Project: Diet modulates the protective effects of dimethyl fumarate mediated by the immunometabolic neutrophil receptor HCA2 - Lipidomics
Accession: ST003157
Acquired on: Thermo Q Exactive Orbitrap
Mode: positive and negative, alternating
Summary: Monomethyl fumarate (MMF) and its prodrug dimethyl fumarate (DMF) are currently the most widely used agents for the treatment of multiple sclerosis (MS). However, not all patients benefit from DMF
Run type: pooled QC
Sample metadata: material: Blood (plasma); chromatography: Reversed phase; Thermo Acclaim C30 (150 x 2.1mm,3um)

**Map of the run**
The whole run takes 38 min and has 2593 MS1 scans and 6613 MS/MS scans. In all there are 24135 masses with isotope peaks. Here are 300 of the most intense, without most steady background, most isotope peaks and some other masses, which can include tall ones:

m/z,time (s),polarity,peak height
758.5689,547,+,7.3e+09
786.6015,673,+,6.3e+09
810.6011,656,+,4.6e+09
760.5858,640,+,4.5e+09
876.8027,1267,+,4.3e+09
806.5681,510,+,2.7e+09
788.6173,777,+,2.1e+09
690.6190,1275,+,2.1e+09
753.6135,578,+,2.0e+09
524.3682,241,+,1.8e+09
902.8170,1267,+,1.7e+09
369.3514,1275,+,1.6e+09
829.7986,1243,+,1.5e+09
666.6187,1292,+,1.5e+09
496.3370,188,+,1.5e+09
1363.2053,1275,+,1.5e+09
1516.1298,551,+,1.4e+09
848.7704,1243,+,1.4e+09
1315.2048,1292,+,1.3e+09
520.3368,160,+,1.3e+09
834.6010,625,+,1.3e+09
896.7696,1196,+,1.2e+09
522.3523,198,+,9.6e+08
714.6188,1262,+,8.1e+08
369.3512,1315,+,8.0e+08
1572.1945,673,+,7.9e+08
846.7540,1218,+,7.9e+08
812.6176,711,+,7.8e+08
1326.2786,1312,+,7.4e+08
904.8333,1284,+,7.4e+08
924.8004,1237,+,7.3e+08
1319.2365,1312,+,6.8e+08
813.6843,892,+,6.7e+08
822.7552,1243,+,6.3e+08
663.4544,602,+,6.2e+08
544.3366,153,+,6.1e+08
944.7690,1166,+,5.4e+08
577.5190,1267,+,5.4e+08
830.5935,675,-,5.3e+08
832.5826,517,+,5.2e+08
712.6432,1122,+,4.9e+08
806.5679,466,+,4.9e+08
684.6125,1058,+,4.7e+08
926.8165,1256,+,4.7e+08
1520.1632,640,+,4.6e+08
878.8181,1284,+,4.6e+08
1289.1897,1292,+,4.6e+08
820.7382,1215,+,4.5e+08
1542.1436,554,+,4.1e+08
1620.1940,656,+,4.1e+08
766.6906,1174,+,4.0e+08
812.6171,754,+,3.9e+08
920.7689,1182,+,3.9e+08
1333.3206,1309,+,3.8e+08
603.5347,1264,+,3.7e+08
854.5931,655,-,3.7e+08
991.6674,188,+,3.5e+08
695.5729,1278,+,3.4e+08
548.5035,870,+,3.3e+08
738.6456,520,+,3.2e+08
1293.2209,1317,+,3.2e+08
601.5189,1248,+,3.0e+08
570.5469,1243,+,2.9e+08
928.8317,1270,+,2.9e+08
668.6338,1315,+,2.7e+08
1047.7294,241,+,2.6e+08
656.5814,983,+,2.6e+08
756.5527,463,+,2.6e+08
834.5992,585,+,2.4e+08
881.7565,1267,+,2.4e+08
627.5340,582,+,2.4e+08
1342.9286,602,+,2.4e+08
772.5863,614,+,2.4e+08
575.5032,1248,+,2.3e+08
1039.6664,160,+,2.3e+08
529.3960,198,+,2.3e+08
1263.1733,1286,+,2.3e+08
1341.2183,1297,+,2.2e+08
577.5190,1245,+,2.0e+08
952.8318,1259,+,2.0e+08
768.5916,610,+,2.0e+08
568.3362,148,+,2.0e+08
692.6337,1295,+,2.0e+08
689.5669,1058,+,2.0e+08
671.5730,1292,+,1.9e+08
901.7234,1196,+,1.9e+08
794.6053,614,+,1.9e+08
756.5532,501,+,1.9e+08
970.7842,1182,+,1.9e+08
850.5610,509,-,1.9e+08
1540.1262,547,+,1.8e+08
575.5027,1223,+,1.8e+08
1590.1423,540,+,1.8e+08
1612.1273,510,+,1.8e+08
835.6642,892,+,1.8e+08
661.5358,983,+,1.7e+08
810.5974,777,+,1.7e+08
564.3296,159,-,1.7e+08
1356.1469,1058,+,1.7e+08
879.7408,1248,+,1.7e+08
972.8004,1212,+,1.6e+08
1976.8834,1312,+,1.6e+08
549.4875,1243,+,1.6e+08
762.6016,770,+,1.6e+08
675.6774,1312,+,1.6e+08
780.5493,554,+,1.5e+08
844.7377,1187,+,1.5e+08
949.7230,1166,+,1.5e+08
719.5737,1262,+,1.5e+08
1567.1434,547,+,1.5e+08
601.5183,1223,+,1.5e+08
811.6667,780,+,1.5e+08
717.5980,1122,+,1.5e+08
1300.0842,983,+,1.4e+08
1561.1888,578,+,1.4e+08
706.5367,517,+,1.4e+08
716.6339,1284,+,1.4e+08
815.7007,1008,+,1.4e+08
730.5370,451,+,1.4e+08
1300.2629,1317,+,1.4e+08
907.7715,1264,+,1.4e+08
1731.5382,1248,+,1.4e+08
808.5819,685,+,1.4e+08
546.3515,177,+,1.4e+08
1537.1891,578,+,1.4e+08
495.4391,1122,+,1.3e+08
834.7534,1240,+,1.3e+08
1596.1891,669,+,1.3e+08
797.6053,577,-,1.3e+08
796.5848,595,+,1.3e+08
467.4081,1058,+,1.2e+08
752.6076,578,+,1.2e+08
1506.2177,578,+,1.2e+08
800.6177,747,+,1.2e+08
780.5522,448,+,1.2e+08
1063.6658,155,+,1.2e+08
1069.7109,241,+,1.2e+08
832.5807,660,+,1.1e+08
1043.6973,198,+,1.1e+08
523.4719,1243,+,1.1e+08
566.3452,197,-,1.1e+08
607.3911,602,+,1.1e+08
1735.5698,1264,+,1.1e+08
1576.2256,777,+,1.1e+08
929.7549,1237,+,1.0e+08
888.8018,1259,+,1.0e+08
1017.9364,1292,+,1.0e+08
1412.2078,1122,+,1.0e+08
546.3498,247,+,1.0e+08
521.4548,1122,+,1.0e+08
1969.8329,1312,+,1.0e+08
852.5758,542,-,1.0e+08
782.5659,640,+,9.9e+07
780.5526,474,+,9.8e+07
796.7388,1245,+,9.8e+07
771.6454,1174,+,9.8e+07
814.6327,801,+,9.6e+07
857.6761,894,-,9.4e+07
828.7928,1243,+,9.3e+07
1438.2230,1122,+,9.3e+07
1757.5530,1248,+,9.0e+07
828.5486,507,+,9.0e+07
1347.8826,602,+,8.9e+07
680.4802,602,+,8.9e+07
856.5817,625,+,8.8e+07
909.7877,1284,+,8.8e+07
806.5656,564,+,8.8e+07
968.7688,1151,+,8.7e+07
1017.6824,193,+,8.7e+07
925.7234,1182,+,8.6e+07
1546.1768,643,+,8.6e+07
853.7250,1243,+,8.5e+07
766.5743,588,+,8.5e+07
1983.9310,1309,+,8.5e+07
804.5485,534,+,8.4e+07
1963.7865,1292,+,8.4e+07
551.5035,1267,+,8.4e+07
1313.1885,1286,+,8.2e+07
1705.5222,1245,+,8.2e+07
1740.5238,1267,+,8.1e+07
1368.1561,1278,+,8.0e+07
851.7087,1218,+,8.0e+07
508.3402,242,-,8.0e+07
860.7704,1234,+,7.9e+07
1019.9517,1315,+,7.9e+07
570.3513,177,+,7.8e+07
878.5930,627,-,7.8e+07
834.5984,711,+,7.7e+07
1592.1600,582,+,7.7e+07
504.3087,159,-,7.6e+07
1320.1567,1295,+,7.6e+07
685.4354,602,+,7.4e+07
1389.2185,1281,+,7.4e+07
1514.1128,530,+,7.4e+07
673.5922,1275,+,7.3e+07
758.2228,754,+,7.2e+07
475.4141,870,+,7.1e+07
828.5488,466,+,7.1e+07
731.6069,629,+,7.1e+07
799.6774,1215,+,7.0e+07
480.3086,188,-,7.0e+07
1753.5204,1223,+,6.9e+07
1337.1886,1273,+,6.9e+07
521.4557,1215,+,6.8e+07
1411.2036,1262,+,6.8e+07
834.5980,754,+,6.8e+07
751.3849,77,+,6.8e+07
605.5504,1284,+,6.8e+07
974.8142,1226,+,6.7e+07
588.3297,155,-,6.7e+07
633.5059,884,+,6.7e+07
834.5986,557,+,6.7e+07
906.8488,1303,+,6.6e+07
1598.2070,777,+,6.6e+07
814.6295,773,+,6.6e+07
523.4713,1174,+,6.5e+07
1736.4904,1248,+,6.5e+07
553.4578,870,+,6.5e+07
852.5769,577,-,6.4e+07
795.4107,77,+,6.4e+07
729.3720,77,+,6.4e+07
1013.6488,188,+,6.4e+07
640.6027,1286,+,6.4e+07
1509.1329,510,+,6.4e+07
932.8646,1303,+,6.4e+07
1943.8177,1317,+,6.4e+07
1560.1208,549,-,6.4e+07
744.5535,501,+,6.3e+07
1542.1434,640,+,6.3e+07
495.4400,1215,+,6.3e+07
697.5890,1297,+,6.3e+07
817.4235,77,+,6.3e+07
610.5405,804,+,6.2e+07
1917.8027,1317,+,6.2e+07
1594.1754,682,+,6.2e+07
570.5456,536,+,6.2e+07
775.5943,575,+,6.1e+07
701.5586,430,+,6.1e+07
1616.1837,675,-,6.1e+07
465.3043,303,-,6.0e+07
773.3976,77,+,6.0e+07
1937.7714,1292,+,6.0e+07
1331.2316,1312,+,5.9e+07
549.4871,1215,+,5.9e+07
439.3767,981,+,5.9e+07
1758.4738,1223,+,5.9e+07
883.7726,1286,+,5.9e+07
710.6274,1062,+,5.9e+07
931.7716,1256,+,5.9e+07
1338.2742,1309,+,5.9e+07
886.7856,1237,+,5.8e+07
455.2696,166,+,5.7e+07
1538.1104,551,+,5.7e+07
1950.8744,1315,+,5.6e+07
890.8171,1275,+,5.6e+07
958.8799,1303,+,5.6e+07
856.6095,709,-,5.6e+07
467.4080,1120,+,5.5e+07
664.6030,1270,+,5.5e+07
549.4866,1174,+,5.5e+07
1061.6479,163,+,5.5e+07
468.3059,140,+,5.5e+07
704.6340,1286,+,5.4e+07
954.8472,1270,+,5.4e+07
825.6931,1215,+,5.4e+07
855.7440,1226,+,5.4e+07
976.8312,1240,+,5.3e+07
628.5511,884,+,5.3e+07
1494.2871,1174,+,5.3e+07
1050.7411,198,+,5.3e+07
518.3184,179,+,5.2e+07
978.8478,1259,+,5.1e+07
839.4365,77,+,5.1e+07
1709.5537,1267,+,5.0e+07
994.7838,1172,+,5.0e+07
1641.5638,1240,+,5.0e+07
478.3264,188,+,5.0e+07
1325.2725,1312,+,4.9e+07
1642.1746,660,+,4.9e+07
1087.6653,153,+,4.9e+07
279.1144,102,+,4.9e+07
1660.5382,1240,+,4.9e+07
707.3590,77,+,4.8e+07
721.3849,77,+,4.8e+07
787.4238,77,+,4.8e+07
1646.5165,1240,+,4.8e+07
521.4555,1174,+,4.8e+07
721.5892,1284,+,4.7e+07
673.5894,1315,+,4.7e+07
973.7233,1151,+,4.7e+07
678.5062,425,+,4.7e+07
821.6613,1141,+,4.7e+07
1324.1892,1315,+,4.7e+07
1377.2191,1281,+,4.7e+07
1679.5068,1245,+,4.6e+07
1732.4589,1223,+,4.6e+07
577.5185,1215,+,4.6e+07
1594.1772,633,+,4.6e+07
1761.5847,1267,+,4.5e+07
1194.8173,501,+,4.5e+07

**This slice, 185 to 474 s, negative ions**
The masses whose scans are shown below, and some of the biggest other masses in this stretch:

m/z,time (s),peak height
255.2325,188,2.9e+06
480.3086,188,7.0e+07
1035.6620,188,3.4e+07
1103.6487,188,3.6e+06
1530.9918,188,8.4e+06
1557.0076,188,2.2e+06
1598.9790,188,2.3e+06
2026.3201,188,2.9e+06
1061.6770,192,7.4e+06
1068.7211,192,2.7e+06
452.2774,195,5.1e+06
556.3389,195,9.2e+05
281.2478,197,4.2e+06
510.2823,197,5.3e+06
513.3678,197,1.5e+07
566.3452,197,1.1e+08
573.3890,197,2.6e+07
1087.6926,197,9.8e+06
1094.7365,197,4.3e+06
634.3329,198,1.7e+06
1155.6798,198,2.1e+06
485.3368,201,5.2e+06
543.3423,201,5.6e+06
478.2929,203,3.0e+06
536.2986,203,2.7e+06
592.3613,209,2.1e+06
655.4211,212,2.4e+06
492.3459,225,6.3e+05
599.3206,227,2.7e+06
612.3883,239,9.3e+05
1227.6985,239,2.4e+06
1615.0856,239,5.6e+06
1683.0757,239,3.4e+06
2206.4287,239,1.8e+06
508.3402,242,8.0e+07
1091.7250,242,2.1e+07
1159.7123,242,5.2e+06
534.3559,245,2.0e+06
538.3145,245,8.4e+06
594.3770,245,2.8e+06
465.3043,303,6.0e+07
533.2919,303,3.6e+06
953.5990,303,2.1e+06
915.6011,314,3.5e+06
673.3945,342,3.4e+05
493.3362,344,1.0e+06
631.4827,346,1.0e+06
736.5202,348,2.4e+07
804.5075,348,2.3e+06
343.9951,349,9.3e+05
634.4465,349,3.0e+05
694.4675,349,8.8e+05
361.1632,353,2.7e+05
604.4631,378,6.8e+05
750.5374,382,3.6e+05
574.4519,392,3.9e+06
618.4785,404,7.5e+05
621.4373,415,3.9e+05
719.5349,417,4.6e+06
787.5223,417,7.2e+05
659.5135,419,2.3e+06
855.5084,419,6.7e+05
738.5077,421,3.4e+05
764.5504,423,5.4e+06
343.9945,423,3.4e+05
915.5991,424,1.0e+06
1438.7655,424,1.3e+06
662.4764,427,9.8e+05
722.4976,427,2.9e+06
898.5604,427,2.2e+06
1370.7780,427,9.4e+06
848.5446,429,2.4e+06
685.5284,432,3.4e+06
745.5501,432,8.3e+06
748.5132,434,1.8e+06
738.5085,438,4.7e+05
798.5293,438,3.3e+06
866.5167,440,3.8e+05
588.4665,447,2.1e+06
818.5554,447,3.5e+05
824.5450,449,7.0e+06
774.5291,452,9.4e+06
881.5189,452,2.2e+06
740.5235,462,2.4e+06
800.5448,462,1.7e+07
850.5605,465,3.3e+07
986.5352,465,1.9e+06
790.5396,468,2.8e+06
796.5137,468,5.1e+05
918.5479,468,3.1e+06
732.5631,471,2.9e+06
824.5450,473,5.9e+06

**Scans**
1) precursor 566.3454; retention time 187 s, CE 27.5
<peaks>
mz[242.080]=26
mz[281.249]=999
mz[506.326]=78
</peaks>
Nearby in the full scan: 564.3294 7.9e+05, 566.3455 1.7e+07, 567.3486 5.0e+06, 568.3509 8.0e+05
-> [M+HCOO]- of LPC 18:1, C26H52NO7P (rule-based lipid annotation).
Fragment ions:
m/z 506.326 C25H49NO7P-
m/z 281.249 C18H33O2-

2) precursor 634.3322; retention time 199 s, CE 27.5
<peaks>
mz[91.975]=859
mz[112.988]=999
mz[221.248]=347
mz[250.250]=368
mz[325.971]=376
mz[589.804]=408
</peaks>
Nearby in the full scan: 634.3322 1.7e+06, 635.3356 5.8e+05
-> This mass peaks at the same time as that of scan 1, and the two masses fit one molecule, C26H52NO7P, as [M+HCOO]- there and [M+HCOO+HCOONa]- here. So this ion is probably C28H54NNaO11P-.
Fragment ions:
m/z 112.988 C4HO4-

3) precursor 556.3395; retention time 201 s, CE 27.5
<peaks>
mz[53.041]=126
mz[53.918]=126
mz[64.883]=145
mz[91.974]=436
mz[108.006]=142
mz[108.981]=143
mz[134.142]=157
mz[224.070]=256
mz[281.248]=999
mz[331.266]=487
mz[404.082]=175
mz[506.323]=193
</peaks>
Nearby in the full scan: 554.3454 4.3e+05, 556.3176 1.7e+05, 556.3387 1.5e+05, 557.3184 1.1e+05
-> Ion formula C29H51NO7P-; adduct and structure open. (p = 0.96). Likely class: Glycerophospholipids.
Fragment ions:
m/z 506.323 C25H49NO7P-
m/z 331.266 C22H35O2-
m/z 281.248 C18H33O2-
m/z 224.070 C7H15NO5P-
m/z 53.041 C4H5-

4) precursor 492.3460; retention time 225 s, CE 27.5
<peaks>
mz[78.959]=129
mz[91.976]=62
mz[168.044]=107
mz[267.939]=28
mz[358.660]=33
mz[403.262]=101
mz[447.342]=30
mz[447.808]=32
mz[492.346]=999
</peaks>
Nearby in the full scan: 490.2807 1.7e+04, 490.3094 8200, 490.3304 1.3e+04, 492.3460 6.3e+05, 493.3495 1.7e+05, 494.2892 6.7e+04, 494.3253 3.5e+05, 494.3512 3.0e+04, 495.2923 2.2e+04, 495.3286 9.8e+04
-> Likely formula C25H52NO6P ([M-H]-, ion C25H51NO6P-). (p = 0.96).
Fragment ions:
m/z 492.346 C25H51NO6P- (precursor)
m/z 403.262 C21H40O5P-
m/z 168.044 C4H11NO4P-
m/z 78.959 O3P-
Ranked candidates for C25H52NO6P [M-H]-:
CCCCCCCCC=CCCCCCCCCOCC(O)COP(=O)(O)OCCN(C)C (44%)
other (56%)

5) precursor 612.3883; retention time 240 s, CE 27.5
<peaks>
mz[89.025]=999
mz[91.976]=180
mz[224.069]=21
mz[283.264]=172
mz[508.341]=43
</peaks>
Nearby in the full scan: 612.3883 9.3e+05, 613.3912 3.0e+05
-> Ion formula C29H59NO10P-; adduct and structure open. This ion alone may not settle the call. (p = 0.92).
Fragment ions:
m/z 508.341 C25H51NO7P-
m/z 283.264 C18H35O2-
m/z 89.025 C3H5O3-

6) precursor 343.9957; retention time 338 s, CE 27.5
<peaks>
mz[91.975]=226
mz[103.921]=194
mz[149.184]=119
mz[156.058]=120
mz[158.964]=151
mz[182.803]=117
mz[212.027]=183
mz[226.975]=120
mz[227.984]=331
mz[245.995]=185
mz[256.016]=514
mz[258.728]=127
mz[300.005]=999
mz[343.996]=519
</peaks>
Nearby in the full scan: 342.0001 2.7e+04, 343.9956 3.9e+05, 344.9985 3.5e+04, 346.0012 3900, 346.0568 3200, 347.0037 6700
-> Candidate ion formulas, none certain: C7H11N3O9PS-, score 0.15. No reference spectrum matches.

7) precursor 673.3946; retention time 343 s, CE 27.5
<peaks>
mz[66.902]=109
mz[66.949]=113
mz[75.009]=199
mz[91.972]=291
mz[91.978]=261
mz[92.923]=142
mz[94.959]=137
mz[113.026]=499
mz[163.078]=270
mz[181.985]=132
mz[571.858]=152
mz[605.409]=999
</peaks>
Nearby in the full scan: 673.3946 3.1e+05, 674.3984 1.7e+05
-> Likely formula C35H58O8 ([M-H+HCOONa]-, ion C36H58NaO10-). This ion alone may not settle the call. (p = 0.72).
Fragment ions:
m/z 163.078 C10H11O2-
m/z 113.026 C5H5O3-
m/z 75.009 C2H3O3-

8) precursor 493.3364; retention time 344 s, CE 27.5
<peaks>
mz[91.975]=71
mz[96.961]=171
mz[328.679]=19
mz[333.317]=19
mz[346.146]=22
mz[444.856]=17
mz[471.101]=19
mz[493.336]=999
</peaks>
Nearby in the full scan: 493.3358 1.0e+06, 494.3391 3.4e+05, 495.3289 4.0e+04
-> [M-H]- of C29H50O4S; probably beta-Sitosteryl sulfate, CCC(CCC(C)C1CCC2C3CC=C4CC(OS(=O)(=O)O)CCC4(C)C3CCC12C)C(C)C or a near isomer. (p = 0.72). Likely class: Steroids and steroid derivatives.
Fragment ions:
m/z 493.336 C29H49O4S- (precursor)
m/z 333.317 C23H41O-
m/z 96.961 HO4S-
Ranked candidates for C29H50O4S [M-H]-:
beta-Sitosteryl sulfate, CCC(CCC(C)C1CCC2C3CC=C4CC(OS(=O)(=O)O)CCC4(C)C3CCC12C)C(C)C (32%)
CCC(CCC(C)C1CCC2C3=CCC4CC(OS(=O)(=O)O)CCC4(C)C3CCC21C)C(C)C (10%)
CC(C)CCCC(C)C1CCC2(C)C3CC=C4CC(OS(=O)(=O)O)CCC4(C)C3(C)CCC12C (5%)
CCC(CCC(C)C1CCC2C3C=CC4CC(OS(=O)(=O)O)CCC4(C)C3CCC12C)C(C)C (5%)
other (48%)

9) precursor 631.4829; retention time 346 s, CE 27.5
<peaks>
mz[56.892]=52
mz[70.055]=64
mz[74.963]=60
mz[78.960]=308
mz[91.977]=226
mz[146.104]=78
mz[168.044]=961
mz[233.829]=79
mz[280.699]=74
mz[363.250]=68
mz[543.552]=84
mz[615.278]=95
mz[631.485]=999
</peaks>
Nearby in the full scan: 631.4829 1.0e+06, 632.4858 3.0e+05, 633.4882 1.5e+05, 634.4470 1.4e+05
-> Probably SM 29:1;O2, C34H69N2O6P, as [M-H]-. (p = 0.90).
Fragment ions:
m/z 631.485 C34H68N2O6P- (precursor)
m/z 168.044 C4H11NO4P-
m/z 78.960 O3P-

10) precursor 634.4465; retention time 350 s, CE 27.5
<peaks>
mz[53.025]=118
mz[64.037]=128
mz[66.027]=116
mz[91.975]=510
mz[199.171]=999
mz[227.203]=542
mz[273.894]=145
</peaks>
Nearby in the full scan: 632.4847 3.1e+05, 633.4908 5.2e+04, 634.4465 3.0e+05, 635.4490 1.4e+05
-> Likely formula C33H66NO8P ([M-H]-, ion C33H65NO8P-). (p = 0.95). Likely class: Glycerophospholipids.
Fragment ions:
m/z 227.203 C14H27O2-
m/z 199.171 C12H23O2-
Ranked candidates for C33H66NO8P [M-H]-:
CCCCCCCCCCCCCC(=O)OCC(COP(=O)(O)OCCN(C)C)OC(=O)CCCCCCCCCCC (in silico) (4%)
CCCCCCCCCCCCCC(=O)OC(COC(=O)CCCCCCCCCCC)COP(=O)(O)OCCN(C)C (in silico) (4%)
other (92%)

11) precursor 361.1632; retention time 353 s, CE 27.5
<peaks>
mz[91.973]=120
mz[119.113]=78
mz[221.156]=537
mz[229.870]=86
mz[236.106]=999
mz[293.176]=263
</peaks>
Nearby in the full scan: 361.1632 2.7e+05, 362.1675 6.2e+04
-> Likely formula C17H26O4 ([M-H+HCOONa]-, ion C18H26NaO6-). This ion alone may not settle the call. (p = 0.90).
Fragment ions:
m/z 221.156 C14H21O2-

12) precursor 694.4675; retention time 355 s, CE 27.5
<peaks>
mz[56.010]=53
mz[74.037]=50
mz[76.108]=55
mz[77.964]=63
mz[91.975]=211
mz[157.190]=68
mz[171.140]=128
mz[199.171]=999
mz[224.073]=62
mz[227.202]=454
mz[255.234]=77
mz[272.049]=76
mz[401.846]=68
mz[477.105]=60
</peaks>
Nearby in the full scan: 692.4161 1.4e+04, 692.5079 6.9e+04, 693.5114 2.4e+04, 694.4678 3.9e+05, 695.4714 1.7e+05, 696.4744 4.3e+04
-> Likely formula C34H68NO8P ([M+HCOO]-, ion C35H69NO10P-). (p = 0.93). Likely class: Glycerophospholipids.
Fragment ions:
m/z 255.234 C16H31O2-
m/z 227.202 C14H27O2-
m/z 224.073 C14H10NO2-
m/z 199.171 C12H23O2-
m/z 171.140 C10H19O2-

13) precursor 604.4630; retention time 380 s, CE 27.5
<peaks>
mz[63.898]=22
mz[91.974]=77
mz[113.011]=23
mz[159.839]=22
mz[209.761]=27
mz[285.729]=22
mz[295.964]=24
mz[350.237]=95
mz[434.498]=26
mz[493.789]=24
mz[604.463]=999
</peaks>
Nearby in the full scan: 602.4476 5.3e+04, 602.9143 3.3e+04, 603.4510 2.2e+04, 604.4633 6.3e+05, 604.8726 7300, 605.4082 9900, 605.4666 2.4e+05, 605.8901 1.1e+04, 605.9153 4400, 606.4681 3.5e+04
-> Candidate ion formulas, none certain: C36H62NO6-, score 0.09. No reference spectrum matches.

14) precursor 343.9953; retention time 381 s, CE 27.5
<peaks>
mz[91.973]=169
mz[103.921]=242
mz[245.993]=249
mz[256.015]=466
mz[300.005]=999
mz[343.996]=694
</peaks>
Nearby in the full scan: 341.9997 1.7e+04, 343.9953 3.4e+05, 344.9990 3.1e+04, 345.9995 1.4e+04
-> Precursor loses CO2 to 300.005. Candidate ion formulas, none certain: C7H11N3O9PS-, score 0.39. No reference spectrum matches.

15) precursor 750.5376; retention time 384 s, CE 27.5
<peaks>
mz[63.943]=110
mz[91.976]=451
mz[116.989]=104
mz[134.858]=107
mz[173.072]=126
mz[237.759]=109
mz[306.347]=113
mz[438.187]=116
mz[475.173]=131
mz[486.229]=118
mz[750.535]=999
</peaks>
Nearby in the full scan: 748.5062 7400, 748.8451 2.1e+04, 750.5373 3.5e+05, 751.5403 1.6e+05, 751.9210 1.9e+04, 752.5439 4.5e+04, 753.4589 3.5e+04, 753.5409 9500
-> Best ion formula, uncertain: C39H76NO12-. This ion alone may not settle the call.

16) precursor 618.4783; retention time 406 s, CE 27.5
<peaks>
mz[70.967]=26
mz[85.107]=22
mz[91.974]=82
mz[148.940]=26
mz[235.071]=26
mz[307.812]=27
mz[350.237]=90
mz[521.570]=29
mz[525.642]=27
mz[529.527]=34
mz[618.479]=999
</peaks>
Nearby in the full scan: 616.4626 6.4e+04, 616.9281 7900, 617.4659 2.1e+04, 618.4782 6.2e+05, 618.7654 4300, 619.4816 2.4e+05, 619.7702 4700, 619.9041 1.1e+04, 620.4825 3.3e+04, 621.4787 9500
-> Best ion formula, uncertain: C34H68NO6S-. A better scan would help confirm this.

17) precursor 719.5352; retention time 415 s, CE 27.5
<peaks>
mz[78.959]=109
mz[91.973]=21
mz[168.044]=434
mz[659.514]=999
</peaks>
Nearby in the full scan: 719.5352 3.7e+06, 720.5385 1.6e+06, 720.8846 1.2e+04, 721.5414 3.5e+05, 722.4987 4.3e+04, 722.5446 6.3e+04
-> Lipid: SM 32:1;O2 (C37H75N2O6P, [M+HCOO]-).
Fragment ions:
m/z 659.514 C36H72N2O6P-
m/z 168.044 C4H11NO4P-
m/z 78.959 O3P-

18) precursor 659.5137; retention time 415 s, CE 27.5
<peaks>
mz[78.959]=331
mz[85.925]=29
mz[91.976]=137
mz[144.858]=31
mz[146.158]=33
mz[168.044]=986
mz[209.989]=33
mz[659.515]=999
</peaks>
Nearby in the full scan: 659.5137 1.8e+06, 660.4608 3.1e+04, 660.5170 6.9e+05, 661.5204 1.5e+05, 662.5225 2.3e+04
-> Elutes with scan 17, whose fragments include this mass, so it may be a piece formed before the scan. From this scan alone: Likely formula C36H73N2O6P ([M-H]-, ion C36H72N2O6P-). (p = 0.98). Likely class: Sphingolipids.
Fragment ions:
m/z 659.515 C36H72N2O6P- (precursor)
m/z 168.044 C4H11NO4P-
m/z 78.959 O3P-

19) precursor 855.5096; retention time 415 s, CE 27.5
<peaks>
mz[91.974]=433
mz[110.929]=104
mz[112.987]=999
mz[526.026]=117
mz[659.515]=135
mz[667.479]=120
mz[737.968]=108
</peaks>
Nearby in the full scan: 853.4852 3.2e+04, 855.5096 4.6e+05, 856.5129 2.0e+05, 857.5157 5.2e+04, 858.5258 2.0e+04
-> Probably PI 36:5, C45H77O13P, as [M-H]-. A better scan would help confirm this. (p = 0.75).
Fragment ions:
m/z 667.479 C38H67O9-
m/z 112.987 C4HO4-

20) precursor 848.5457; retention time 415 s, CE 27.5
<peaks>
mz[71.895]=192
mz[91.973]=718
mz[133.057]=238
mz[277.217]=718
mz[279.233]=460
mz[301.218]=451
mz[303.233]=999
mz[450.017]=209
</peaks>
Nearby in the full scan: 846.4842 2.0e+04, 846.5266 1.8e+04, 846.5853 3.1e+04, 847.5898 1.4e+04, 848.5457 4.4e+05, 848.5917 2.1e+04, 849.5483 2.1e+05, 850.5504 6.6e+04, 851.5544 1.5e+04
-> Best ion formula, uncertain: C47H79NO10P-. (p = 0.66).
Fragment ions:
m/z 303.233 C20H31O2-
m/z 301.218 C20H29O2-
m/z 279.233 C18H31O2-
m/z 277.217 C18H29O2-

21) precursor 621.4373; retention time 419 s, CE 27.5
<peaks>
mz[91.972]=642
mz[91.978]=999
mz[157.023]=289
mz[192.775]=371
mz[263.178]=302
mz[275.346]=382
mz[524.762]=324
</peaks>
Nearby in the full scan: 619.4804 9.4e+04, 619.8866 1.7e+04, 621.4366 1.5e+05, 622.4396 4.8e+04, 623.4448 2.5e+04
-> Best ion formula, uncertain: C36H61O8-. A better scan would help confirm this. Much of the strong signal is not assigned to this ion.

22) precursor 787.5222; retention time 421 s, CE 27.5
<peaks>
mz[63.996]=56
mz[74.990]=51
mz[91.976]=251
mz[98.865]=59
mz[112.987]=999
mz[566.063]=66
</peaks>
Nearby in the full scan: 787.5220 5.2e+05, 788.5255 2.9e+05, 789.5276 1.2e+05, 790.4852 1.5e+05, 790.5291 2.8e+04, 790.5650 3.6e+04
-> Elutes with scan 17, and the two masses fit one molecule, C37H75N2O6P, as [M+HCOO]- there and [M+HCOO+HCOONa]- here. That would make the ion C39H77N2NaO10P-.

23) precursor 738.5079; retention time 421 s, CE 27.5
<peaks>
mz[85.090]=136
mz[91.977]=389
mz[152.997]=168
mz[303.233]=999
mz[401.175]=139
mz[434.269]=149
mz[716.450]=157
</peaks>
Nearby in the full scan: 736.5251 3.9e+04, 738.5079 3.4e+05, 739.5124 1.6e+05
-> Best ion formula, uncertain: C41H73NO8P-. (p = 0.72). Likely class: Glycerophospholipids.
Fragment ions:
m/z 434.269 C21H41NO6P-
m/z 303.233 C20H31O2-
m/z 152.997 C3H6O5P-
Ranked candidates for C41H74NO8P [M-H]-:
CCCCCC=CCC=CCC=CCC=CCCCC(=O)OCC(O)COP(=O)(O)OCCNC(=O)CCCCCCCCCCCCCCC (17%)
CCC=CCC=CCC=CCC=CCCCCCCC(=O)OCC(O)COP(=O)(O)OCCNC(=O)CCCCCCCCCCCCCCC (5%)
other (78%)

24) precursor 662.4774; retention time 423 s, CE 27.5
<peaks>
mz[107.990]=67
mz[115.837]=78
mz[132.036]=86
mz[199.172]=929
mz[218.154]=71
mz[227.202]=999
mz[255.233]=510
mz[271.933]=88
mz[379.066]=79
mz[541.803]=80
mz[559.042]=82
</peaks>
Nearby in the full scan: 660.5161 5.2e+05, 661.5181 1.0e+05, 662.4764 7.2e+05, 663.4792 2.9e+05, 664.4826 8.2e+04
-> [M-H]- of C35H70NO8P; a weak lead is CCCCCCCCCCCCCCC(=O)OCC(COP(=O)(O)OCCCN)OC(=O)CCCCCCCCCCCCC or something close to it. (p = 0.51). Likely class: Glycerophospholipids.
Fragment ions:
m/z 255.233 C16H31O2-
m/z 227.202 C14H27O2-
m/z 199.172 C12H23O2-

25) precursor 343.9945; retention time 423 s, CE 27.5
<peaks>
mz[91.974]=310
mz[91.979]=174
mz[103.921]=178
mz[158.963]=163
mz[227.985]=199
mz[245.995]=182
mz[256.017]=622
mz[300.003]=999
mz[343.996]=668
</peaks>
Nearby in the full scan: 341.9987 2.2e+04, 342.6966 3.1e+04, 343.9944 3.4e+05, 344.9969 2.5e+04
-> No confident formula. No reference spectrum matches.

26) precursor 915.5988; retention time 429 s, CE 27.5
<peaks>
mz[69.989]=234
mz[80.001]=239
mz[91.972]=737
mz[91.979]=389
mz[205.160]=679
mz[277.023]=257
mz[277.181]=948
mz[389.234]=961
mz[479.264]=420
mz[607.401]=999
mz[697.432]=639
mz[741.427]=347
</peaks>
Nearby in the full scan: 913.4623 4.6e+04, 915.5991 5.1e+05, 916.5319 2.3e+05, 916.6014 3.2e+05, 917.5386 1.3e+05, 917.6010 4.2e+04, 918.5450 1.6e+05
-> [M-H]- of C56H84O10; a weak lead is CC(C)(C)c1cc(CCC(=O)OCC(CO)(COC(=O)CCc2cc(C(C)(C)C)c(O)c(C(C)(C)C)c2)COC(=O)CCc2cc(C(C)(C)C)c(O)c(C(C)(C)C)c2)cc(C(C)(C)C)c1O or something close to it. (p = 0.52). Likely class: Benzene and substituted derivatives.
Fragment ions:
m/z 697.432 C41H61O9-
m/z 607.401 C38H55O6-
m/z 389.234 C23H33O5-
m/z 277.181 C17H25O3-
m/z 277.023 C9H9O10-
m/z 205.160 C14H21O-
Ranked candidates for C56H84O10 [M-H]-:
CC(C)(C)c1cc(CCC(=O)OCC(CO)(COC(=O)CCc2cc(C(C)(C)C)c(O)c(C(C)(C)C)c2)COC(=O)CCc2cc(C(C)(C)C)c(O)c(C(C)(C)C)c2)cc(C(C)(C)C)c1O (35%)
other (65%)

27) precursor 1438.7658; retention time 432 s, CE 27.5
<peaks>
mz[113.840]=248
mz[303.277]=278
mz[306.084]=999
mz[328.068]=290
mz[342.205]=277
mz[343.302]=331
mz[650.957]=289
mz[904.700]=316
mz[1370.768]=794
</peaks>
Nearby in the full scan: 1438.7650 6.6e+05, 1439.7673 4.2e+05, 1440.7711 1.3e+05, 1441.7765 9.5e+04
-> [M-H+HCOONa]- of C65H117N3O27; a weak lead is CCCCCCCCCCCCCC=CC(O)C(COC1OC(CO)C(OC2OC(CO)C(OC3OC(CO)C(O)C(O)C3NC(C)=O)C(OC3(C(=O)O)CC(O)C(NC(=O)CO)C(C(O)C(O)CO)O3)C2O)C(O)C1O)NC(=O)CCCCCCCCCCCCCCC or something close to it. (p = 0.52). Likely class: Sphingolipids. This ion alone may not settle the call.
Fragment ions:
m/z 303.277 C18H36N2Na-

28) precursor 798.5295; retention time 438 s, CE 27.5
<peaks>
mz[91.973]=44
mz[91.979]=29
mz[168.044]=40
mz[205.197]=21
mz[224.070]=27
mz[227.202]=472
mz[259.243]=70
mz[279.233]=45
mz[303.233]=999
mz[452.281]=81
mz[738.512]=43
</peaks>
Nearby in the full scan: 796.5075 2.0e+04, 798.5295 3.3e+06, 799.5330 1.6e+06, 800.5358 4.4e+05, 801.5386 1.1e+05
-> Lipid: PC 14:0_20:4 (C42H76NO8P, [M+HCOO]-). Chain lengths come from the fragments; sn-positions and double-bond positions are open.
Fragment ions:
m/z 738.512 C41H73NO8P-
m/z 452.281 C21H43NO7P-
m/z 303.233 C20H31O2-
m/z 279.233 C18H31O2-
m/z 259.243 C19H31-
m/z 227.202 C14H27O2-

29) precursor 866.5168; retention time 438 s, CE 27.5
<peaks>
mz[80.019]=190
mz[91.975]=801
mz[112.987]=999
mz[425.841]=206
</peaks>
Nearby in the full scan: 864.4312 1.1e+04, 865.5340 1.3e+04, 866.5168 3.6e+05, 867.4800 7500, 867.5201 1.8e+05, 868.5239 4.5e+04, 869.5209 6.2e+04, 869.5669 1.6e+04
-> Appears at about the same time as scan 28, and the two masses fit one molecule, C42H76NO8P, as [M+HCOO]- there and [M+HCOO+HCOONa]- here. The ion is then C44H78NNaO12P-.
Fragment ions:
m/z 112.987 C2H2NaO4-

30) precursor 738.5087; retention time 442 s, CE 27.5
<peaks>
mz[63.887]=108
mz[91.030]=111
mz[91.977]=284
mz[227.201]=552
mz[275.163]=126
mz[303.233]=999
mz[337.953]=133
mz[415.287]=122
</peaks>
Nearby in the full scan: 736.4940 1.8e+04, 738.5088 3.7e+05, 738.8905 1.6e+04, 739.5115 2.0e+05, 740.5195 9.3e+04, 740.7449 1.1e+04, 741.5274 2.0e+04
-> Likely formula C41H74NO8P ([M-H]-, ion C41H73NO8P-). (p = 0.96). Likely class: Glycerophospholipids.
Fragment ions:
m/z 303.233 C20H31O2-
m/z 227.201 C14H27O2-
Ranked candidates for C41H74NO8P [M-H]-:
CCC=CCC=CCC=CCC=CCCCCCCC(=O)OC(COC(=O)CCCCCCCCCCCCC)COP(=O)(O)OCCN(C)C (26%)
CCC=CCC=CCC=CCC=CCCCCCCC(=O)OCC(COP(=O)(O)OCCN(C)C)OC(=O)CCCCCCCCCCCCC (20%)
other (54%)

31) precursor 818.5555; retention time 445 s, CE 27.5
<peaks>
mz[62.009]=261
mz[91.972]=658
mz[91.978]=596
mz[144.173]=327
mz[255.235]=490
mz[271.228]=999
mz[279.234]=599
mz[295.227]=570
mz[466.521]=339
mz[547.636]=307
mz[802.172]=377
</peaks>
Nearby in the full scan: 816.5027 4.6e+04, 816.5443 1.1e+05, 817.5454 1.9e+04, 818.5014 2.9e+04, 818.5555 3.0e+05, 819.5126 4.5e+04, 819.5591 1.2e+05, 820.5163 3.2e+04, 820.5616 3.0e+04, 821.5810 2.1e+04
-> Best ion formula, uncertain: C43H81NO11P-. A better scan would help confirm this.

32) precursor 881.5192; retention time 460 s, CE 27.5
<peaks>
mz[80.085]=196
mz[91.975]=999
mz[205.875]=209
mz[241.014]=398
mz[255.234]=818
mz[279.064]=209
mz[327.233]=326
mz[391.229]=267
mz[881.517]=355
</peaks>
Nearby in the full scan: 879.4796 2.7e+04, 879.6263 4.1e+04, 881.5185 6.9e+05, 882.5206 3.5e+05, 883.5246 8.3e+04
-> phosphatidylinositol; PI 16:0_22:6; C47H79O13P; [M-H]-. Double-bond positions are not determined.
Fragment ions:
m/z 881.517 C47H78O13P- (precursor)
m/z 279.064 C10H16O7P-
m/z 255.234 C16H31O2-

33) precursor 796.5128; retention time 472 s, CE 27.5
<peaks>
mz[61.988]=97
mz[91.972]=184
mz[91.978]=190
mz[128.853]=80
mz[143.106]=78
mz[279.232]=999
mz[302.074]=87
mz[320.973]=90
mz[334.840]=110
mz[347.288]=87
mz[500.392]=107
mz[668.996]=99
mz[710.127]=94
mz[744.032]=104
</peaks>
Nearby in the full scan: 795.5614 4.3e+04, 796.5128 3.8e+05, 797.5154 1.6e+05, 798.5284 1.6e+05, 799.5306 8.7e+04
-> Ion formula C41H76NNaO10P-; adduct and structure open. This ion alone may not settle the call. (p = 0.95)

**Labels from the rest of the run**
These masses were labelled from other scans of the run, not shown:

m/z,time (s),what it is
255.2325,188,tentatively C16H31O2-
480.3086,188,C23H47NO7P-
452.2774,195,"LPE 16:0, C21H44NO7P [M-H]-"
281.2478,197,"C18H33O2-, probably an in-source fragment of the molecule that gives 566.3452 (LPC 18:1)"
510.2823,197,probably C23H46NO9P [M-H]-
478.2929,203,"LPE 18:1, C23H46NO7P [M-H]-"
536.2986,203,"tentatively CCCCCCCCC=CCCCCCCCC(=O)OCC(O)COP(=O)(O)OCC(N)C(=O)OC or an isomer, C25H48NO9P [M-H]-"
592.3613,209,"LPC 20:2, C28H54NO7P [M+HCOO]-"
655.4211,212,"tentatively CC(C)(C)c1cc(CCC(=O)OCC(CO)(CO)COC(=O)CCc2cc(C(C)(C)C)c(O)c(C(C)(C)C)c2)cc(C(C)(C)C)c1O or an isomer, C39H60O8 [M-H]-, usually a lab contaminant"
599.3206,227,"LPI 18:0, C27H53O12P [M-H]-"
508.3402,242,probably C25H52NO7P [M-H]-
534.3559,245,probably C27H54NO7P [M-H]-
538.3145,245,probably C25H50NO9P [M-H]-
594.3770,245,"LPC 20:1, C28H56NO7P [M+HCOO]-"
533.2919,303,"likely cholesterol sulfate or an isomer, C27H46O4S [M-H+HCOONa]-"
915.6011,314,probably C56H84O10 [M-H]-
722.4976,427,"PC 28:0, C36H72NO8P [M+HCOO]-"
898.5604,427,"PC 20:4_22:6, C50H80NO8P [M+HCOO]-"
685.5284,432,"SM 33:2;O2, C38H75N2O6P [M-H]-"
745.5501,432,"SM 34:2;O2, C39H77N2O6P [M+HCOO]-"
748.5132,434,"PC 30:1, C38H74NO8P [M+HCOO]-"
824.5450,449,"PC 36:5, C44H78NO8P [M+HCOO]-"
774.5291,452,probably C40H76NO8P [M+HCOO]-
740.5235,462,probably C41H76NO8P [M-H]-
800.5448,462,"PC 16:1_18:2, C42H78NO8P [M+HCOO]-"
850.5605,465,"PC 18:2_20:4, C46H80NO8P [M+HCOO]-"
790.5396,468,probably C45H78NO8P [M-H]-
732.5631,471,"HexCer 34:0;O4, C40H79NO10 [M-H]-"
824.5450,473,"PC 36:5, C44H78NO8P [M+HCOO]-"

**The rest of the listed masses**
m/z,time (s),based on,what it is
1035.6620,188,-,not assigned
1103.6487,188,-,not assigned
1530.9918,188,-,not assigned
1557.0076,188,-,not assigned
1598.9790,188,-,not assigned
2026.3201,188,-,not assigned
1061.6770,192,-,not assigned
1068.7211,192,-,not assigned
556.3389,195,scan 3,C29H51NO7P-
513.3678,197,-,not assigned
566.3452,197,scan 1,"LPC 18:1, C26H52NO7P [M+HCOO]-"
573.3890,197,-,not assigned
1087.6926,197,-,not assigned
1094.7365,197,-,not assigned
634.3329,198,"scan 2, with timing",probably [M+HCOO+HCOONa]- of the molecule that gives 566.3452 (LPC 18:1)
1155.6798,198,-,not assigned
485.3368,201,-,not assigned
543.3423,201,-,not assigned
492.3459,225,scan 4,probably C25H52NO6P [M-H]-
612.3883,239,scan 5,probably C29H59NO10P-
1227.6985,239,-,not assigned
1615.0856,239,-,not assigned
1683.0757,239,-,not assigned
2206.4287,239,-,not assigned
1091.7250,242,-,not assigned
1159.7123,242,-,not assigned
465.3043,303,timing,probably [M-H]- of the molecule that gives 533.2919 (likely cholesterol sulfate or an isomer)
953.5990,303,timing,probably [2M+Na-2H]- of the molecule that gives 533.2919 (likely cholesterol sulfate or an isomer)
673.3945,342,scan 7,probably C35H58O8 [M-H+HCOONa]-
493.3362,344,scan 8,"likely beta-Sitosteryl sulfate or an isomer, C29H50O4S [M-H]-"
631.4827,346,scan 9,"likely SM 29:1;O2, C34H69N2O6P [M-H]-"
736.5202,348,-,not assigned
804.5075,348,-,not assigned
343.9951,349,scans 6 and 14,not assigned
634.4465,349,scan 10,probably C33H66NO8P [M-H]-
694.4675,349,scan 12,probably C34H68NO8P [M+HCOO]-
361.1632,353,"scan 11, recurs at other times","probably C17H26O4 [M-H+HCOONa]- (perhaps background, or a peak's tail)"
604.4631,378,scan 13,not assigned
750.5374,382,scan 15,tentatively C39H76NO12-
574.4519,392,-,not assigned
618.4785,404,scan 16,tentatively C34H68NO6S-
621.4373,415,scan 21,tentatively C36H61O8- (the spectrum may be mixed)
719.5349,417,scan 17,"SM 32:1;O2, C37H75N2O6P [M+HCOO]-"
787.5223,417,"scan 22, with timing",probably [M+HCOO+HCOONa]- of the molecule that gives 719.5349 (SM 32:1;O2)
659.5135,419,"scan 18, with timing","C36H72N2O6P-, probably an in-source fragment of the molecule that gives 719.5349 (SM 32:1;O2)"
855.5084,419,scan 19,"likely PI 36:5, C45H77O13P [M-H]-"
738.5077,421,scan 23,tentatively C41H73NO8P-
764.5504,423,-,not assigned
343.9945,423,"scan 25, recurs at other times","not assigned (perhaps background, or a peak's tail)"
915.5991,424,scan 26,"tentatively CC(C)(C)c1cc(CCC(=O)OCC(CO)(COC(=O)CCc2cc(C(C)(C)C)c(O)c(C(C)(C)C)c2)COC(=O)CCc2cc(C(C)(C)C)c(O)c(C(C)(C)C)c2)cc(C(C)(C)C)c1O or an isomer, C56H84O10 [M-H]-, usually a lab contaminant"
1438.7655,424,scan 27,"tentatively CCCCCCCCCCCCCC=CC(O)C(COC1OC(CO)C(OC2OC(CO)C(OC3OC(CO)C(O)C(O)C3NC(C)=O)C(OC3(C(=O)O)CC(O)C(NC(=O)CO)C(C(O)C(O)CO)O3)C2O)C(O)C1O)NC(=O)CCCCCCCCCCCCCCC or an isomer, C65H117N3O27 [M-H+HCOONa]-"
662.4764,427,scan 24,"tentatively CCCCCCCCCCCCCCC(=O)OCC(COP(=O)(O)OCCCN)OC(=O)CCCCCCCCCCCCC or an isomer, C35H70NO8P [M-H]-"
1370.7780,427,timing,probably [M-H]- of the molecule that gives 1438.7655 (C65H117N3O27)
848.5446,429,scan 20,tentatively C47H79NO10P-
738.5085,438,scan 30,probably C41H74NO8P [M-H]-
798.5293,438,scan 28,"PC 14:0_20:4, C42H76NO8P [M+HCOO]-"
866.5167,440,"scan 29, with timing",probably [M+HCOO+HCOONa]- of the molecule that gives 798.5293 (PC 14:0_20:4)
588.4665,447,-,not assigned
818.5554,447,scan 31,tentatively C43H81NO11P-
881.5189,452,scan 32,"PI 16:0_22:6, C47H79O13P [M-H]-"
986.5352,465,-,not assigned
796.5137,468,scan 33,probably C41H76NNaO10P-
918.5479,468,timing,probably [M+HCOO+HCOONa]- of the molecule that gives 850.5605 (PC 18:2_20:4)

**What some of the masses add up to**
- At 197 s, 3 masses probably come from one molecule, LPC 18:1 (C26H52NO7P): 566.3452 [M+HCOO]-, 634.3329 [M+HCOO+HCOONa]- and 281.2478 fragment.
- At 303 s, 3 masses probably come from one molecule, likely cholesterol sulfate or an isomer (C27H46O4S): 533.2919 [M-H+HCOONa]-, 465.3043 [M-H]- and 953.5990 [2M+Na-2H]-.
- At 417 s, 3 masses probably come from one molecule, SM 32:1;O2 (C37H75N2O6P): 719.5349 [M+HCOO]-, 787.5223 [M+HCOO+HCOONa]- and 659.5135 fragment.
- At 424 s, 2 masses probably come from one molecule, tentatively CCCCCCCCCCCCCC=CC(O)C(COC1OC(CO)C(OC2OC(CO)C(OC3OC(CO)C(O)C(O)C3NC(C)=O)C(OC3(C(=O)O)CC(O)C(NC(=O)CO)C(C(O)C(O)CO)O3)C2O)C(O)C1O)NC(=O)CCCCCCCCCCCCCCC or an isomer (C65H117N3O27): 1438.7655 [M-H+HCOONa]- and 1370.7780 [M-H]-.
- At 438 s, 2 masses probably come from one molecule, PC 14:0_20:4 (C42H76NO8P): 798.5293 [M+HCOO]- and 866.5167 [M+HCOO+HCOONa]-.
- At 465 s, 2 masses probably come from one molecule, PC 18:2_20:4 (C46H80NO8P): 850.5605 [M+HCOO]- and 918.5479 [M+HCOO+HCOONa]-.